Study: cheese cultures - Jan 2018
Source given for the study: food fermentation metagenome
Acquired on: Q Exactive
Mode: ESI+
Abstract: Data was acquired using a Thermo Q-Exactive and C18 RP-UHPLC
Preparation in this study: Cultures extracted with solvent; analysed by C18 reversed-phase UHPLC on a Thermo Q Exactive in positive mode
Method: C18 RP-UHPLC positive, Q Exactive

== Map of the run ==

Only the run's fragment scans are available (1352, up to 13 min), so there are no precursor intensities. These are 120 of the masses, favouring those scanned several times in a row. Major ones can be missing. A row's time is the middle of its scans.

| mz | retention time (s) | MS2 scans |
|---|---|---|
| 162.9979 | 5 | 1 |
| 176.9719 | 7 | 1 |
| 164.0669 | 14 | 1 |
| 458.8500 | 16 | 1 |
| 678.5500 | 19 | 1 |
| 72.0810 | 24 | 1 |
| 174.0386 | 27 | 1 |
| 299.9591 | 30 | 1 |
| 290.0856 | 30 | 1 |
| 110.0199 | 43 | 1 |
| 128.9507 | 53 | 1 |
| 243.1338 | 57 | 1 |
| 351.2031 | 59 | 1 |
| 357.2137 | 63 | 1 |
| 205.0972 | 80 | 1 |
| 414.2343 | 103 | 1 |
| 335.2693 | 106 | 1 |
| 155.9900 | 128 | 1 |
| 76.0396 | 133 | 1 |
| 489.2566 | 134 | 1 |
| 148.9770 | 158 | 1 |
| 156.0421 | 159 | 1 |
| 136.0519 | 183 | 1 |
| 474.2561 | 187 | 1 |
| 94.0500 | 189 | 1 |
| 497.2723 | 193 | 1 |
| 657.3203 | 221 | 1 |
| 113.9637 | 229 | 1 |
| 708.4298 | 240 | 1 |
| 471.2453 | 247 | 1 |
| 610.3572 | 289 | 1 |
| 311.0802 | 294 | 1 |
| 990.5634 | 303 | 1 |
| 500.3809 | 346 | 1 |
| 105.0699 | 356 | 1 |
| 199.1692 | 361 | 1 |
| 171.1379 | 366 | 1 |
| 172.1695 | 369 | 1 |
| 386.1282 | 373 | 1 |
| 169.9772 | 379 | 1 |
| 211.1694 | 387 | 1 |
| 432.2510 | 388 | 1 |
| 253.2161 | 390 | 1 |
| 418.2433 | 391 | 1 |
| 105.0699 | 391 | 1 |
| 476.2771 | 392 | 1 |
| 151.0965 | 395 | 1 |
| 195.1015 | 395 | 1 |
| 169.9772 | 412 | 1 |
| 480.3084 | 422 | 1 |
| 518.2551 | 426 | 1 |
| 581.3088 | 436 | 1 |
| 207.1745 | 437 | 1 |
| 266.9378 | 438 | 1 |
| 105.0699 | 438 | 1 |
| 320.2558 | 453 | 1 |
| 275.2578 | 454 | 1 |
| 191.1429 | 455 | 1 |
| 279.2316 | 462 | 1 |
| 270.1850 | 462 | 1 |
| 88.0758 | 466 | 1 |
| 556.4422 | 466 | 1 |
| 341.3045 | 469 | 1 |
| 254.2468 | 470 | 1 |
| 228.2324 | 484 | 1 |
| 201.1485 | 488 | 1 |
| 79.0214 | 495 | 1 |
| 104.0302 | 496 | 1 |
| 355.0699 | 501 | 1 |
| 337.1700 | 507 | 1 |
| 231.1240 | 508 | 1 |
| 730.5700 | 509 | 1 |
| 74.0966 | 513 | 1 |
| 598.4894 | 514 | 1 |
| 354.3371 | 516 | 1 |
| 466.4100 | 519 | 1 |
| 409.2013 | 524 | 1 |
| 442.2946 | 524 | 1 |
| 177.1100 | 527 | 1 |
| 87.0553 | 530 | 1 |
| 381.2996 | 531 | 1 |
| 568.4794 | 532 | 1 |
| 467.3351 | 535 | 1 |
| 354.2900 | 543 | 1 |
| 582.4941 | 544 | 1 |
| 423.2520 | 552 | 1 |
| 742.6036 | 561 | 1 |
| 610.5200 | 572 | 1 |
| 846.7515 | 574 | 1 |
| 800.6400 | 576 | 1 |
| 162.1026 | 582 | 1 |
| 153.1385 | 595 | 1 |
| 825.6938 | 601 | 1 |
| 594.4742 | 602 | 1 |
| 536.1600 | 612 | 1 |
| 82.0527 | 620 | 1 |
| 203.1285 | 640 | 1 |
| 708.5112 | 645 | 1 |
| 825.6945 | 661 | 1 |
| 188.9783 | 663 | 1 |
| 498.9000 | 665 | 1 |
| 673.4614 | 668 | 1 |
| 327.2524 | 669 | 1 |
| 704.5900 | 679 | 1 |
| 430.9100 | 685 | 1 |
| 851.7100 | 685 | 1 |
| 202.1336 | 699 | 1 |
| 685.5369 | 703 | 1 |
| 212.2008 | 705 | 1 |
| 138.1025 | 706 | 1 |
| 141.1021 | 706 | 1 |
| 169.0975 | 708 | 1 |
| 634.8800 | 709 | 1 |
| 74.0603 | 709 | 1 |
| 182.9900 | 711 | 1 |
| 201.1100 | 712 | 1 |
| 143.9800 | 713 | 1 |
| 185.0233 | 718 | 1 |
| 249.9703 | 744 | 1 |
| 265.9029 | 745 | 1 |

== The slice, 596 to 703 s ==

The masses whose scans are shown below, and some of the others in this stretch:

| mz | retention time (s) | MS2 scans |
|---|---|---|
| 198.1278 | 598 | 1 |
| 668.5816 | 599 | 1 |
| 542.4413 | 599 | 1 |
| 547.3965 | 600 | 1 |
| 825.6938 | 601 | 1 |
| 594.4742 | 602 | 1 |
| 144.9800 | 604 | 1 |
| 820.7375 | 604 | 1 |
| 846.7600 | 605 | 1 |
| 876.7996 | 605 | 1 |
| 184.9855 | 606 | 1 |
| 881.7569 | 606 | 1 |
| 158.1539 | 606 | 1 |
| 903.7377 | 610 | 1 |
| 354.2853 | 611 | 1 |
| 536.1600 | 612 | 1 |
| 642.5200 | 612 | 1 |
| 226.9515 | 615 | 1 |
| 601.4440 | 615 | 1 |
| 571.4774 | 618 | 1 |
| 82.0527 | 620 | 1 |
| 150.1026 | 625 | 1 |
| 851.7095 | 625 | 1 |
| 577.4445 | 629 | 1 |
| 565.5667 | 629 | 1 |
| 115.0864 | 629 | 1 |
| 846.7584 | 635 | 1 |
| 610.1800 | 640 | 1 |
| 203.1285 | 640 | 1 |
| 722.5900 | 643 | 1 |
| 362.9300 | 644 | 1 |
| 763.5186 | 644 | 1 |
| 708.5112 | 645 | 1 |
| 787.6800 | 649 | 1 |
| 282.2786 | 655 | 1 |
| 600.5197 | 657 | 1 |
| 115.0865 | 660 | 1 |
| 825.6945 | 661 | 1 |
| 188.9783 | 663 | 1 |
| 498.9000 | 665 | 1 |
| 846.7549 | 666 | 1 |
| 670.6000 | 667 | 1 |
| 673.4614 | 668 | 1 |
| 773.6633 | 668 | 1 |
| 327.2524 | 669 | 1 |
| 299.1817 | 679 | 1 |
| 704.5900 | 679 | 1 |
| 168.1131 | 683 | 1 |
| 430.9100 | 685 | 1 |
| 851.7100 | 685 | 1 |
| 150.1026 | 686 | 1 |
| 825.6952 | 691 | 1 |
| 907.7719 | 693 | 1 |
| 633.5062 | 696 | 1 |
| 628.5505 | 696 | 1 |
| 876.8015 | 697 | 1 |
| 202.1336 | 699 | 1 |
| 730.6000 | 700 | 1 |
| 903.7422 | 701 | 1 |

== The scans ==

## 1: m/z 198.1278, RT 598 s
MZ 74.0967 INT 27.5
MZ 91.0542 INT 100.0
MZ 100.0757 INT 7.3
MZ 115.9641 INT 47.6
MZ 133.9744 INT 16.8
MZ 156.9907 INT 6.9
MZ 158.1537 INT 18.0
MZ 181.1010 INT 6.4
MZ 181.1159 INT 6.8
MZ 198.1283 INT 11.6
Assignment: Composition C14H16N+; not identified further.

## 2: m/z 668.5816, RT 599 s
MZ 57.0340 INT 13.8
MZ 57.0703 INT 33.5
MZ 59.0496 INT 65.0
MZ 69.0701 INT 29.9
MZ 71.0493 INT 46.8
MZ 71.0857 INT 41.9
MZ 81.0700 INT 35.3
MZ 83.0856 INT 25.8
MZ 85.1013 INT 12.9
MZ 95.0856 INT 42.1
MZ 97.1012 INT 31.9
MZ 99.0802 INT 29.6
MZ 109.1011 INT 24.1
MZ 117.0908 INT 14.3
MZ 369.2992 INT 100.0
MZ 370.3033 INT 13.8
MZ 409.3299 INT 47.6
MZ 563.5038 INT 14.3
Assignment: Ion C40H78NO6+, likely [M+NH4]+ of C40H74O6; structure open. (p = 0.92). Class: Glycerolipids.
Peak assignments:
  m/z 563.5038 C36H67O4+
  m/z 409.3299 C25H45O4+
  m/z 369.2992 C22H41O4+
  m/z 117.0908 C6H13O2+
  m/z 109.1011 C8H13+
  m/z 99.0802 C6H11O+
  m/z 97.1012 C7H13+
  m/z 95.0856 C7H11+
  m/z 85.1013 C6H13+
  m/z 83.0856 C6H11+
  m/z 81.0700 C6H9+
  m/z 71.0857 C5H11+
  m/z 71.0493 C4H7O+
  m/z 69.0701 C5H9+
  m/z 59.0496 C3H7O+
  m/z 57.0703 C4H9+
  m/z 57.0340 C3H5O+

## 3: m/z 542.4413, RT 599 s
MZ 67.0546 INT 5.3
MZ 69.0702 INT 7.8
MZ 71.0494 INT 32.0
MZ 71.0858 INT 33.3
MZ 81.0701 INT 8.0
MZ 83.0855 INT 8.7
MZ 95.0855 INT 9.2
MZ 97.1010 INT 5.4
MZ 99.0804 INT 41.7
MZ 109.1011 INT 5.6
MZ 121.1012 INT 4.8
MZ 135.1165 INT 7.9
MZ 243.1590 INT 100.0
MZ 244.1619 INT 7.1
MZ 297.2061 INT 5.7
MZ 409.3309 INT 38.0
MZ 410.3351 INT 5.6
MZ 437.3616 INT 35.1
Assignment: Best ion formula, uncertain: C31H60NO6+.
Peak assignments:
  m/z 437.3616 C27H49O4+
  m/z 409.3309 C25H45O4+
  m/z 297.2061 C17H29O4+
  m/z 243.1590 C13H23O4+
  m/z 135.1165 C10H15+
  m/z 121.1012 C9H13+
  m/z 109.1011 C8H13+
  m/z 99.0804 C6H11O+
  m/z 97.1010 C7H13+
  m/z 95.0855 C7H11+
  m/z 83.0855 C6H11+
  m/z 81.0701 C6H9+
  m/z 71.0858 C5H11+
  m/z 71.0494 C4H7O+
  m/z 69.0702 C5H9+
  m/z 67.0546 C5H7+

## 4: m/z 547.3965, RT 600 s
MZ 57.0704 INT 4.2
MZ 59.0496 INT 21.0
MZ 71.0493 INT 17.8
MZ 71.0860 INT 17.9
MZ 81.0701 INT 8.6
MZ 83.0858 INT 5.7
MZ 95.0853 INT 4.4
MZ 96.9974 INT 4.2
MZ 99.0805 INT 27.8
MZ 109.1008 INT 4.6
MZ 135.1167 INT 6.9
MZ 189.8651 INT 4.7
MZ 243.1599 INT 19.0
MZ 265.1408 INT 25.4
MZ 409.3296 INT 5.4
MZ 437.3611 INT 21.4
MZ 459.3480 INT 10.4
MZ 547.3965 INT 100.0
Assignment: Best ion formula, uncertain: C31H56NaO6+.
Peak assignments:
  m/z 547.3965 C31H56NaO6+ (precursor)
  m/z 459.3480 C29H47O4+
  m/z 265.1408 C13H22NaO4+
  m/z 243.1599 C13H23O4+
  m/z 135.1167 C10H15+
  m/z 109.1008 C8H13+
  m/z 99.0805 C6H11O+
  m/z 95.0853 C7H11+
  m/z 83.0858 C6H11+
  m/z 81.0701 C6H9+
  m/z 71.0860 C5H11+
  m/z 71.0493 C4H7O+
  m/z 59.0496 C3H7O+
  m/z 57.0704 C4H9+

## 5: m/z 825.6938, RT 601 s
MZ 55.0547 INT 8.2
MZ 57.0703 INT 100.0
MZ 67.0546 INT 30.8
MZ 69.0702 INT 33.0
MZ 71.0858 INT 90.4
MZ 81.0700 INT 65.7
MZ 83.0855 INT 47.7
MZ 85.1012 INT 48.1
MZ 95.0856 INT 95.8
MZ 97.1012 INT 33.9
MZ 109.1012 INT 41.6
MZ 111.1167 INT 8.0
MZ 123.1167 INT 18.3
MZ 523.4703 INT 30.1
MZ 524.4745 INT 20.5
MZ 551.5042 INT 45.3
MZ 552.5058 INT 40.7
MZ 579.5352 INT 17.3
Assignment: Best ion formula, uncertain: C51H94NaO6+.
Peak assignments:
  m/z 579.5352 C37H71O4+
  m/z 551.5042 C35H67O4+
  m/z 123.1167 C9H15+
  m/z 111.1167 C8H15+
  m/z 109.1012 C8H13+
  m/z 97.1012 C7H13+
  m/z 95.0856 C7H11+
  m/z 85.1012 C6H13+
  m/z 83.0855 C6H11+
  m/z 81.0700 C6H9+
  m/z 71.0858 C5H11+
  m/z 69.0702 C5H9+
  m/z 67.0546 C5H7+
  m/z 57.0703 C4H9+
  m/z 55.0547 C4H7+

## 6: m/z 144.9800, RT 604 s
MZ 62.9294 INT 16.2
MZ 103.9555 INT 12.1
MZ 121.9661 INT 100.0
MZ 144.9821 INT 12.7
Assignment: Likely inorganic or metal-containing ion. A better scan would help confirm this. (p = 0.78)

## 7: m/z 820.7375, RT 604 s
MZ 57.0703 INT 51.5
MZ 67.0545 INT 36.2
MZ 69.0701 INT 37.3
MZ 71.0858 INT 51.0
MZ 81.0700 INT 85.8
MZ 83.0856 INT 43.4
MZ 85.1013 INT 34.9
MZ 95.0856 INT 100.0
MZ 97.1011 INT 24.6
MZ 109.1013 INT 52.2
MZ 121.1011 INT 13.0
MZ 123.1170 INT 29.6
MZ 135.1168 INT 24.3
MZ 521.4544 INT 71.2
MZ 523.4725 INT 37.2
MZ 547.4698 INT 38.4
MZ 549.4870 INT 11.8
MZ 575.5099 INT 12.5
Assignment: Lipid: TG 48:2 (C51H94O6, [M+NH4]+). Sum composition; the individual chains are not resolved.
Peak assignments:
  m/z 549.4870 C35H65O4+
  m/z 547.4698 C35H63O4+
  m/z 523.4725 C33H63O4+
  m/z 521.4544 C33H61O4+
  m/z 135.1168 C10H15+
  m/z 123.1170 C9H15+
  m/z 121.1011 C9H13+
  m/z 109.1013 C8H13+
  m/z 97.1011 C7H13+
  m/z 95.0856 C7H11+
  m/z 85.1013 C6H13+
  m/z 83.0856 C6H11+
  m/z 81.0700 C6H9+
  m/z 71.0858 C5H11+
  m/z 69.0701 C5H9+
  m/z 67.0545 C5H7+
  m/z 57.0703 C4H9+

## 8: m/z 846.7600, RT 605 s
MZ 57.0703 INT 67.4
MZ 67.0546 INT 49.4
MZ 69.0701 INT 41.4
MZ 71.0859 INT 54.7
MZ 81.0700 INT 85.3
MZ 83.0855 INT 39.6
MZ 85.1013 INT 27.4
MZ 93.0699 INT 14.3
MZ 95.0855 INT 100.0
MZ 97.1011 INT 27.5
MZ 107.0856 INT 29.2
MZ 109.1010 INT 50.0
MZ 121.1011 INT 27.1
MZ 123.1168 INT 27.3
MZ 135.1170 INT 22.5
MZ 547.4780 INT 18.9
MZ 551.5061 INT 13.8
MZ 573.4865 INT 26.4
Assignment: By mass alone: 135.1170 C10H15+, 123.1168 C9H15+, 121.1011 C9H13+, 109.1010 C8H13+, 107.0856 C8H11+, 97.1011 C7H13+, 95.0855 C7H11+, 93.0699 C7H9+, 85.1013 C6H13+, 83.0855 C6H11+, 81.0700 C6H9+, 71.0859 C5H11+, 69.0701 C5H9+, 67.0546 C5H7+, 57.0703 C4H9+. No formula scored well. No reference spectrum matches.

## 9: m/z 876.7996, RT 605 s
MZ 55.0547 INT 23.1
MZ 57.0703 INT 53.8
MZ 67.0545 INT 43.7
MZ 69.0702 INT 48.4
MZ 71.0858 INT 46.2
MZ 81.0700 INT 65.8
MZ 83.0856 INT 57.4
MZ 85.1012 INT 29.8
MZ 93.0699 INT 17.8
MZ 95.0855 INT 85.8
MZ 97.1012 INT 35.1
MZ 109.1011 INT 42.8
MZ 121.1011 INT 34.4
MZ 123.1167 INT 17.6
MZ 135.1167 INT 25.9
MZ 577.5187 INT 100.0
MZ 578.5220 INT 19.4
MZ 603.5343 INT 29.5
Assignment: [M+NH4]+ of TG 52:2, C55H102O6 (rule-based lipid annotation).
Peak assignments:
  m/z 603.5343 C39H71O4+
  m/z 577.5187 C37H69O4+
  m/z 135.1167 C10H15+
  m/z 123.1167 C9H15+
  m/z 121.1011 C9H13+
  m/z 109.1011 C8H13+
  m/z 97.1012 C7H13+
  m/z 95.0855 C7H11+
  m/z 93.0699 C7H9+
  m/z 85.1012 C6H13+
  m/z 83.0856 C6H11+
  m/z 81.0700 C6H9+
  m/z 71.0858 C5H11+
  m/z 69.0702 C5H9+
  m/z 67.0545 C5H7+
  m/z 57.0703 C4H9+
  m/z 55.0547 C4H7+

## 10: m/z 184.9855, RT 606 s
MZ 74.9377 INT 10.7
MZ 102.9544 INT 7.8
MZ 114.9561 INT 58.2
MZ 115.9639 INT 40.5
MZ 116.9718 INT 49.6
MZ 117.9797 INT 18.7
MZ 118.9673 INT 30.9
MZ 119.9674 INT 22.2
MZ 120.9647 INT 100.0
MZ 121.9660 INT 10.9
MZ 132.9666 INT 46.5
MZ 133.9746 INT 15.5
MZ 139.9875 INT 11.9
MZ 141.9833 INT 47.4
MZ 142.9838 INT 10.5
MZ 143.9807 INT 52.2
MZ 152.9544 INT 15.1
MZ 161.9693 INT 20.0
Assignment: Likely inorganic or metal-containing ion. (p = 0.80)

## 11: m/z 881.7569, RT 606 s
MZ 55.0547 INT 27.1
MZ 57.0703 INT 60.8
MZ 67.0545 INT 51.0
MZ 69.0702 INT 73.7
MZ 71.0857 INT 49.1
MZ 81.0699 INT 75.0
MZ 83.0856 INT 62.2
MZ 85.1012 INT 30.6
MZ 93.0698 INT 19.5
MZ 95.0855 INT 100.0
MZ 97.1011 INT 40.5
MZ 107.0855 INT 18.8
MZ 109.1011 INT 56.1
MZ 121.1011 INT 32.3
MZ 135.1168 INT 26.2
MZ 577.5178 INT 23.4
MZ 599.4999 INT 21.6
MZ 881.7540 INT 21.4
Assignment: Comes out with scan 9, and the two masses fit one molecule, C55H102O6, as [M+NH4]+ there and [M+Na]+ here. So this ion is probably C55H102NaO6+.
Peak assignments:
  m/z 881.7540 C55H102NaO6+ (precursor)
  m/z 599.4999 C37H68NaO4+
  m/z 135.1168 C10H15+
  m/z 121.1011 C9H13+
  m/z 109.1011 C8H13+
  m/z 107.0855 C8H11+
  m/z 97.1011 C7H13+
  m/z 95.0855 C7H11+
  m/z 93.0698 C7H9+
  m/z 85.1012 C6H13+
  m/z 83.0856 C6H11+
  m/z 81.0699 C6H9+
  m/z 71.0857 C5H11+
  m/z 69.0702 C5H9+
  m/z 67.0545 C5H7+
  m/z 57.0703 C4H9+
  m/z 55.0547 C4H7+

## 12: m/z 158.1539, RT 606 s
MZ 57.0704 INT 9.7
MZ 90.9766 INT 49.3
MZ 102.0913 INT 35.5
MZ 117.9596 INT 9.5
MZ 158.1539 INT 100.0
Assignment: Ion C9H20NO+, likely [M+H]+ of C9H19NO; structure open.

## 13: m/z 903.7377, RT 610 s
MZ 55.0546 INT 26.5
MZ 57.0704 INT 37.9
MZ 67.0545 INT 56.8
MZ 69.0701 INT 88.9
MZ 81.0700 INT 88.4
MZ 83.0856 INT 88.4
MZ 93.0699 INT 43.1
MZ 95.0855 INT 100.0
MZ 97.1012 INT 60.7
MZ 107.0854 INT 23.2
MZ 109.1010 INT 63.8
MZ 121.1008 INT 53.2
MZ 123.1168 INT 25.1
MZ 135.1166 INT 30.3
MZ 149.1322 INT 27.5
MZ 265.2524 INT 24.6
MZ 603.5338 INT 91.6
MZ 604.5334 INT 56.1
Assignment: Appears at about the same time as scan 9, and together they fit one molecule, C55H102O6, as [M+NH4]+ there and [M+2Na-H]+ here. From this scan alone: Ion C57H100NaO6+, likely [M+Na]+ of C57H100O6; structure open. (p = 0.72).
Peak assignments:
  m/z 265.2524 C18H33O+
  m/z 149.1322 C11H17+
  m/z 135.1166 C10H15+
  m/z 123.1168 C9H15+
  m/z 121.1008 C9H13+
  m/z 109.1010 C8H13+
  m/z 107.0854 C8H11+
  m/z 97.1012 C7H13+
  m/z 95.0855 C7H11+
  m/z 93.0699 C7H9+
  m/z 83.0856 C6H11+
  m/z 81.0700 C6H9+
  m/z 69.0701 C5H9+
  m/z 67.0545 C5H7+
  m/z 57.0704 C4H9+
  m/z 55.0546 C4H7+

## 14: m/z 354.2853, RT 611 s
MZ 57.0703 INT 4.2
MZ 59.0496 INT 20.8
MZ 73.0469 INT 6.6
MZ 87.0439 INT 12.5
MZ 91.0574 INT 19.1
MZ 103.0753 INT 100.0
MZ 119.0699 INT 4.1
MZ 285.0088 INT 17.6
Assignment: Ion C17H40NO6+, likely [M+NH4]+ of C17H36O6; structure open. (p = 0.74).
Peak assignments:
  m/z 119.0699 C5H11O3+
  m/z 103.0753 C5H11O2+
  m/z 87.0439 C4H7O2+
  m/z 59.0496 C3H7O+
  m/z 57.0703 C4H9+
Ranked candidates for C17H36O6 [M+NH4]+:
  CCCCOCCOCCOCOCCOCCOCCCC (21%)
  CCCCCCOCCOCCOCCOCCOCCOC (7%)
  none of these (72%)

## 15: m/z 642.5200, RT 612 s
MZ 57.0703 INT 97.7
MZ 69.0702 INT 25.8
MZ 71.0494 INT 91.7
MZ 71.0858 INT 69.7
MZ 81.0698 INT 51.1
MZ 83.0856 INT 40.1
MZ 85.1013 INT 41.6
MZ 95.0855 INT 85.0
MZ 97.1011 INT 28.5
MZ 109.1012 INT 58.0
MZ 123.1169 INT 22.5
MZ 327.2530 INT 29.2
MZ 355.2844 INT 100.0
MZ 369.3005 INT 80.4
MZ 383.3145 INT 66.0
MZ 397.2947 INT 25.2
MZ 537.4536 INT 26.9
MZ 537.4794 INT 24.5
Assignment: By mass alone: 123.1169 C9H15+, 109.1012 C8H13+, 97.1011 C7H13+, 95.0855 C7H11+, 85.1013 C6H13+, 83.0856 C6H11+, 81.0698 C6H9+, 71.0858 C5H11+, 71.0494 C4H7O+, 69.0702 C5H9+, 57.0703 C4H9+. No formula scored well. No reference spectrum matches.

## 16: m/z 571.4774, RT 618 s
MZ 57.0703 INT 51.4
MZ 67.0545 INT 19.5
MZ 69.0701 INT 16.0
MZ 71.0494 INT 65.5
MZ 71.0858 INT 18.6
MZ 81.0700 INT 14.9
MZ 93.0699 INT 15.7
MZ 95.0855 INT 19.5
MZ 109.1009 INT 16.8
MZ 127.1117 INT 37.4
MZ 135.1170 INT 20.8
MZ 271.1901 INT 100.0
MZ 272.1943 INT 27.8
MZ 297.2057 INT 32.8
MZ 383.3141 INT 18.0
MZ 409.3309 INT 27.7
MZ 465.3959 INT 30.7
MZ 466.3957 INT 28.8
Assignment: Best ion formula, uncertain: C33H64NO6+. What was isolated is the M+1 isotope of that ion. (p = 0.87)

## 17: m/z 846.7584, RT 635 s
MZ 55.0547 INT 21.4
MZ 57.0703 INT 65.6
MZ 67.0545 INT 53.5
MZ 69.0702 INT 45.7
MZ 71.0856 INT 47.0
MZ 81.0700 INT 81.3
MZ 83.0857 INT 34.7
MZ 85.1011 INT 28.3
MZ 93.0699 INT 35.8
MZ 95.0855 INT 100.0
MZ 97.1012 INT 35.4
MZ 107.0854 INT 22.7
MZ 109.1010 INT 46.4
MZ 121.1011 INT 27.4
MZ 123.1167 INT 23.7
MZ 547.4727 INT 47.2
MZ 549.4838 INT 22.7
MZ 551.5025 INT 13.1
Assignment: Ion C53H100NO6+, likely [M+NH4]+ of C53H96O6; structure open. (p = 0.97). Class: Glycerolipids.
Peak assignments:
  m/z 551.5025 C35H67O4+
  m/z 547.4727 C35H63O4+
  m/z 123.1167 C9H15+
  m/z 121.1011 C9H13+
  m/z 109.1010 C8H13+
  m/z 107.0854 C8H11+
  m/z 97.1012 C7H13+
  m/z 95.0855 C7H11+
  m/z 93.0699 C7H9+
  m/z 85.1011 C6H13+
  m/z 83.0857 C6H11+
  m/z 81.0700 C6H9+
  m/z 71.0856 C5H11+
  m/z 69.0702 C5H9+
  m/z 67.0545 C5H7+
  m/z 57.0703 C4H9+
  m/z 55.0547 C4H7+

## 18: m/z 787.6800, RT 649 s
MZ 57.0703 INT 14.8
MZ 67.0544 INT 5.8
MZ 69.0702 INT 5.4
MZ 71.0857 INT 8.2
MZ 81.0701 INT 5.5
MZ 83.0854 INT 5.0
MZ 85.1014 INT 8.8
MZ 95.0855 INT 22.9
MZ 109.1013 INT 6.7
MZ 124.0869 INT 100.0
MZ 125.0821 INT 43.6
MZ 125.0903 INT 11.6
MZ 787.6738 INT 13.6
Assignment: Best ion formula, uncertain: C48H92NaO6+. Another ion of the same compound would help confirm this.

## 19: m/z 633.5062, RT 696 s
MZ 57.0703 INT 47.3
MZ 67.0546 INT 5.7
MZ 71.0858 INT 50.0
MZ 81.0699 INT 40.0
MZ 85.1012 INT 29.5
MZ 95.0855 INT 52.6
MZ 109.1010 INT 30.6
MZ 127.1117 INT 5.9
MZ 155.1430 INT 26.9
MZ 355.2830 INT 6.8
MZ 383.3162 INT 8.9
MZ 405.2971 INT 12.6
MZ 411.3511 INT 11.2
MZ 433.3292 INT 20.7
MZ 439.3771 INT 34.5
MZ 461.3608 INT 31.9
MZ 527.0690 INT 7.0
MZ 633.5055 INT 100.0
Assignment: Best ion formula, uncertain: C37H70NaO6+.
Peak assignments:
  m/z 633.5055 C37H70NaO6+ (precursor)
  m/z 461.3608 C27H50NaO4+
  m/z 433.3292 C25H46NaO4+
  m/z 405.2971 C23H42NaO4+
  m/z 383.3162 C23H43O4+
  m/z 155.1430 C10H19O+
  m/z 127.1117 C8H15O+
  m/z 109.1010 C8H13+
  m/z 95.0855 C7H11+
  m/z 85.1012 C6H13+
  m/z 81.0699 C6H9+
  m/z 71.0858 C5H11+
  m/z 67.0546 C5H7+
  m/z 57.0703 C4H9+

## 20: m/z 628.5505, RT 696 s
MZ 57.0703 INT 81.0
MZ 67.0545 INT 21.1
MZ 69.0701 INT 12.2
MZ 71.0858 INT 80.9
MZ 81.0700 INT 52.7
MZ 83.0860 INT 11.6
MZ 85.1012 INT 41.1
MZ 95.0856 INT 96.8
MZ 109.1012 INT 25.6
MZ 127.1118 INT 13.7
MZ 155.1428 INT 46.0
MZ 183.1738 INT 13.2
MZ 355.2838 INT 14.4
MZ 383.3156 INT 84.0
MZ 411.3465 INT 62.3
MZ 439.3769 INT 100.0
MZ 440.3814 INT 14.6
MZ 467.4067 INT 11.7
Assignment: Lipid: TG 34:0 (C37H70O6, [M+NH4]+).
Peak assignments:
  m/z 439.3769 C27H51O4+
  m/z 411.3465 C25H47O4+
  m/z 383.3156 C23H43O4+
  m/z 355.2838 C21H39O4+
  m/z 183.1738 C12H23O+
  m/z 155.1428 C10H19O+
  m/z 127.1118 C8H15O+
  m/z 109.1012 C8H13+
  m/z 95.0856 C7H11+
  m/z 85.1012 C6H13+
  m/z 83.0860 C6H11+
  m/z 81.0700 C6H9+
  m/z 71.0858 C5H11+
  m/z 69.0701 C5H9+
  m/z 67.0545 C5H7+
  m/z 57.0703 C4H9+

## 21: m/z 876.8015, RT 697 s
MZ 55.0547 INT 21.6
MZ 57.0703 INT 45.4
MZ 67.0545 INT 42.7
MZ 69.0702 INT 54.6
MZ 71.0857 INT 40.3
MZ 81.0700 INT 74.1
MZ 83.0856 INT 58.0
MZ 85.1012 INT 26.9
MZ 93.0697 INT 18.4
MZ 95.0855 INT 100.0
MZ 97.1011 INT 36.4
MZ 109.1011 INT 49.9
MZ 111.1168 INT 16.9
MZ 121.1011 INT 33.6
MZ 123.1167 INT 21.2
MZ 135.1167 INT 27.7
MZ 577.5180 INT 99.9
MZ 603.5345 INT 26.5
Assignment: Lipid: TG 52:2 (C55H102O6, [M+NH4]+). Sum composition; the individual chains are not resolved.
Peak assignments:
  m/z 603.5345 C39H71O4+
  m/z 577.5180 C37H69O4+
  m/z 135.1167 C10H15+
  m/z 123.1167 C9H15+
  m/z 121.1011 C9H13+
  m/z 111.1168 C8H15+
  m/z 109.1011 C8H13+
  m/z 97.1011 C7H13+
  m/z 95.0855 C7H11+
  m/z 93.0697 C7H9+
  m/z 85.1012 C6H13+
  m/z 83.0856 C6H11+
  m/z 81.0700 C6H9+
  m/z 71.0857 C5H11+
  m/z 69.0702 C5H9+
  m/z 67.0545 C5H7+
  m/z 57.0703 C4H9+
  m/z 55.0547 C4H7+

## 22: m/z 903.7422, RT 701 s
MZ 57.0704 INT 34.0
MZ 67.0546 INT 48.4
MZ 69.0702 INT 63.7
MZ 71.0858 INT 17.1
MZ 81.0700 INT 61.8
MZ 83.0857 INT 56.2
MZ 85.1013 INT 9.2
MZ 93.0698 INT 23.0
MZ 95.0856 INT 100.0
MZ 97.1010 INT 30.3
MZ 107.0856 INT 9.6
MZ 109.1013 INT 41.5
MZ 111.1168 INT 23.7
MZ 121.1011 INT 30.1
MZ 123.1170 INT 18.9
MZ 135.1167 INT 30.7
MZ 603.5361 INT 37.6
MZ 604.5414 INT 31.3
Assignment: Appears at about the same time as scan 21, and together they fit one molecule, C55H102O6, as [M+NH4]+ there and [M+2Na-H]+ here. Going by this scan only: Ion C57H100NaO6+, likely [M+Na]+ of C57H100O6; structure open. (p = 0.87).
Peak assignments:
  m/z 603.5361 C39H71O4+
  m/z 135.1167 C10H15+
  m/z 123.1170 C9H15+
  m/z 121.1011 C9H13+
  m/z 111.1168 C8H15+
  m/z 109.1013 C8H13+
  m/z 107.0856 C8H11+
  m/z 97.1010 C7H13+
  m/z 95.0856 C7H11+
  m/z 93.0698 C7H9+
  m/z 85.1013 C6H13+
  m/z 83.0857 C6H11+
  m/z 81.0700 C6H9+
  m/z 71.0858 C5H11+
  m/z 69.0702 C5H9+
  m/z 67.0546 C5H7+
  m/z 57.0704 C4H9+

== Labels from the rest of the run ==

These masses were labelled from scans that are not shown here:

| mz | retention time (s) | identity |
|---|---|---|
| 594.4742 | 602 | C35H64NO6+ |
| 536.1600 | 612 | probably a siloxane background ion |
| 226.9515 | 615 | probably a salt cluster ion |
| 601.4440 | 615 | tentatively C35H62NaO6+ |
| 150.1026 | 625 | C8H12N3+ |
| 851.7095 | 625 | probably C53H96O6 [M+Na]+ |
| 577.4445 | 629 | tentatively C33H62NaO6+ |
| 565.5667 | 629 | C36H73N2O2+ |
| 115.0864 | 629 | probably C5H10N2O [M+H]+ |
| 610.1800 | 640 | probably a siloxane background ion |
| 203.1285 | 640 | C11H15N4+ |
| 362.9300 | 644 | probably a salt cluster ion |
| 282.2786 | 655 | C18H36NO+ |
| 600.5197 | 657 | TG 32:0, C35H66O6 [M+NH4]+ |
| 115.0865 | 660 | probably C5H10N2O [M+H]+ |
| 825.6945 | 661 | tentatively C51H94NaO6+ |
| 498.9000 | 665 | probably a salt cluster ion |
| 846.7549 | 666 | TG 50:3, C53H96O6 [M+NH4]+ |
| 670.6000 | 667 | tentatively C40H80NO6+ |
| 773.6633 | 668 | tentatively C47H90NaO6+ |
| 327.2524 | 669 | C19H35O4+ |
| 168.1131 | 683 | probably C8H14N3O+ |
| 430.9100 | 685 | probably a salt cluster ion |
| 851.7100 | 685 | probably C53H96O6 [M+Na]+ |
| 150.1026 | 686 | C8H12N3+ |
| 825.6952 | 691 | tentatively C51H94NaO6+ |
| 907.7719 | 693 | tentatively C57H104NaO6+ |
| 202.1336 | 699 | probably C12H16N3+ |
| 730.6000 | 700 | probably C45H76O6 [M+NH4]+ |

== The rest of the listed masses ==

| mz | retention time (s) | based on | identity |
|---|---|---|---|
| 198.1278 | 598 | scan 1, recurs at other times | probably C14H16N+ (perhaps background, or a peak's tail) |
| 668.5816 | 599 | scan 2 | probably C40H74O6 [M+NH4]+ |
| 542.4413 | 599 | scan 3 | tentatively C31H60NO6+ |
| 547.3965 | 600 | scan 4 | tentatively C31H56NaO6+ |
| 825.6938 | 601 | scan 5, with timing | probably [M+Na]+ of the molecule that gives 820.7375 (TG 48:2) |
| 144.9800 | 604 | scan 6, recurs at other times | probably an inorganic or metal-containing ion (perhaps background, or a peak's tail) |
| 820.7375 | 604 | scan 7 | TG 48:2, C51H94O6 [M+NH4]+ |
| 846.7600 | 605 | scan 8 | unassigned |
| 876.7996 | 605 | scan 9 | TG 52:2, C55H102O6 [M+NH4]+ |
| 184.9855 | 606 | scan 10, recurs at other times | probably an inorganic or metal-containing ion (perhaps background, or a peak's tail) |
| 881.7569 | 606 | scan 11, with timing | probably [M+Na]+ of the molecule that gives 876.7996 (TG 52:2) |
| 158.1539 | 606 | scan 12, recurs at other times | probably C9H19NO [M+H]+ (perhaps background, or a peak's tail) |
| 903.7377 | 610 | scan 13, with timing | probably C57H100O6 [M+Na]+, though it may just be [M+2Na-H]+ of the molecule that gives 876.7996 (TG 52:2) |
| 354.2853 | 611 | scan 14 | probably C17H36O6 [M+NH4]+ |
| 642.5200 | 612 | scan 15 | unassigned |
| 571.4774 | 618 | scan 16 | perhaps an isotope peak of C33H64NO6+ |
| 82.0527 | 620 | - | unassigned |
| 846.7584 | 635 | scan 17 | probably C53H96O6 [M+NH4]+ |
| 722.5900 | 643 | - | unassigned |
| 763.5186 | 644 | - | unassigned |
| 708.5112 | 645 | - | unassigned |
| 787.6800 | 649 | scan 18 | tentatively C48H92NaO6+ |
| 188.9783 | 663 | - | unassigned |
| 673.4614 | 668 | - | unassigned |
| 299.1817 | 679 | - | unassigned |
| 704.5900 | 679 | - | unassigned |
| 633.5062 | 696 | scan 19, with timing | probably [M+Na]+ of the molecule that gives 628.5505 (TG 34:0) |
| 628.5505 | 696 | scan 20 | TG 34:0, C37H70O6 [M+NH4]+ |
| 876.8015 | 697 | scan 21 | TG 52:2, C55H102O6 [M+NH4]+ |
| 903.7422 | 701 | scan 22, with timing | probably C57H100O6 [M+Na]+, though it may just be [M+2Na-H]+ of the molecule that gives 876.8015 (TG 52:2) |

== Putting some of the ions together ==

- At 604 s, 2 masses probably come from one molecule, TG 48:2 (C51H94O6): 820.7375 [M+NH4]+ and 825.6938 [M+Na]+.
- At 605 s, 2 masses probably come from one molecule, TG 52:2 (C55H102O6): 876.7996 [M+NH4]+ and 881.7569 [M+Na]+.
- At 696 s, 2 masses probably come from one molecule, TG 34:0 (C37H70O6): 628.5505 [M+NH4]+ and 633.5062 [M+Na]+.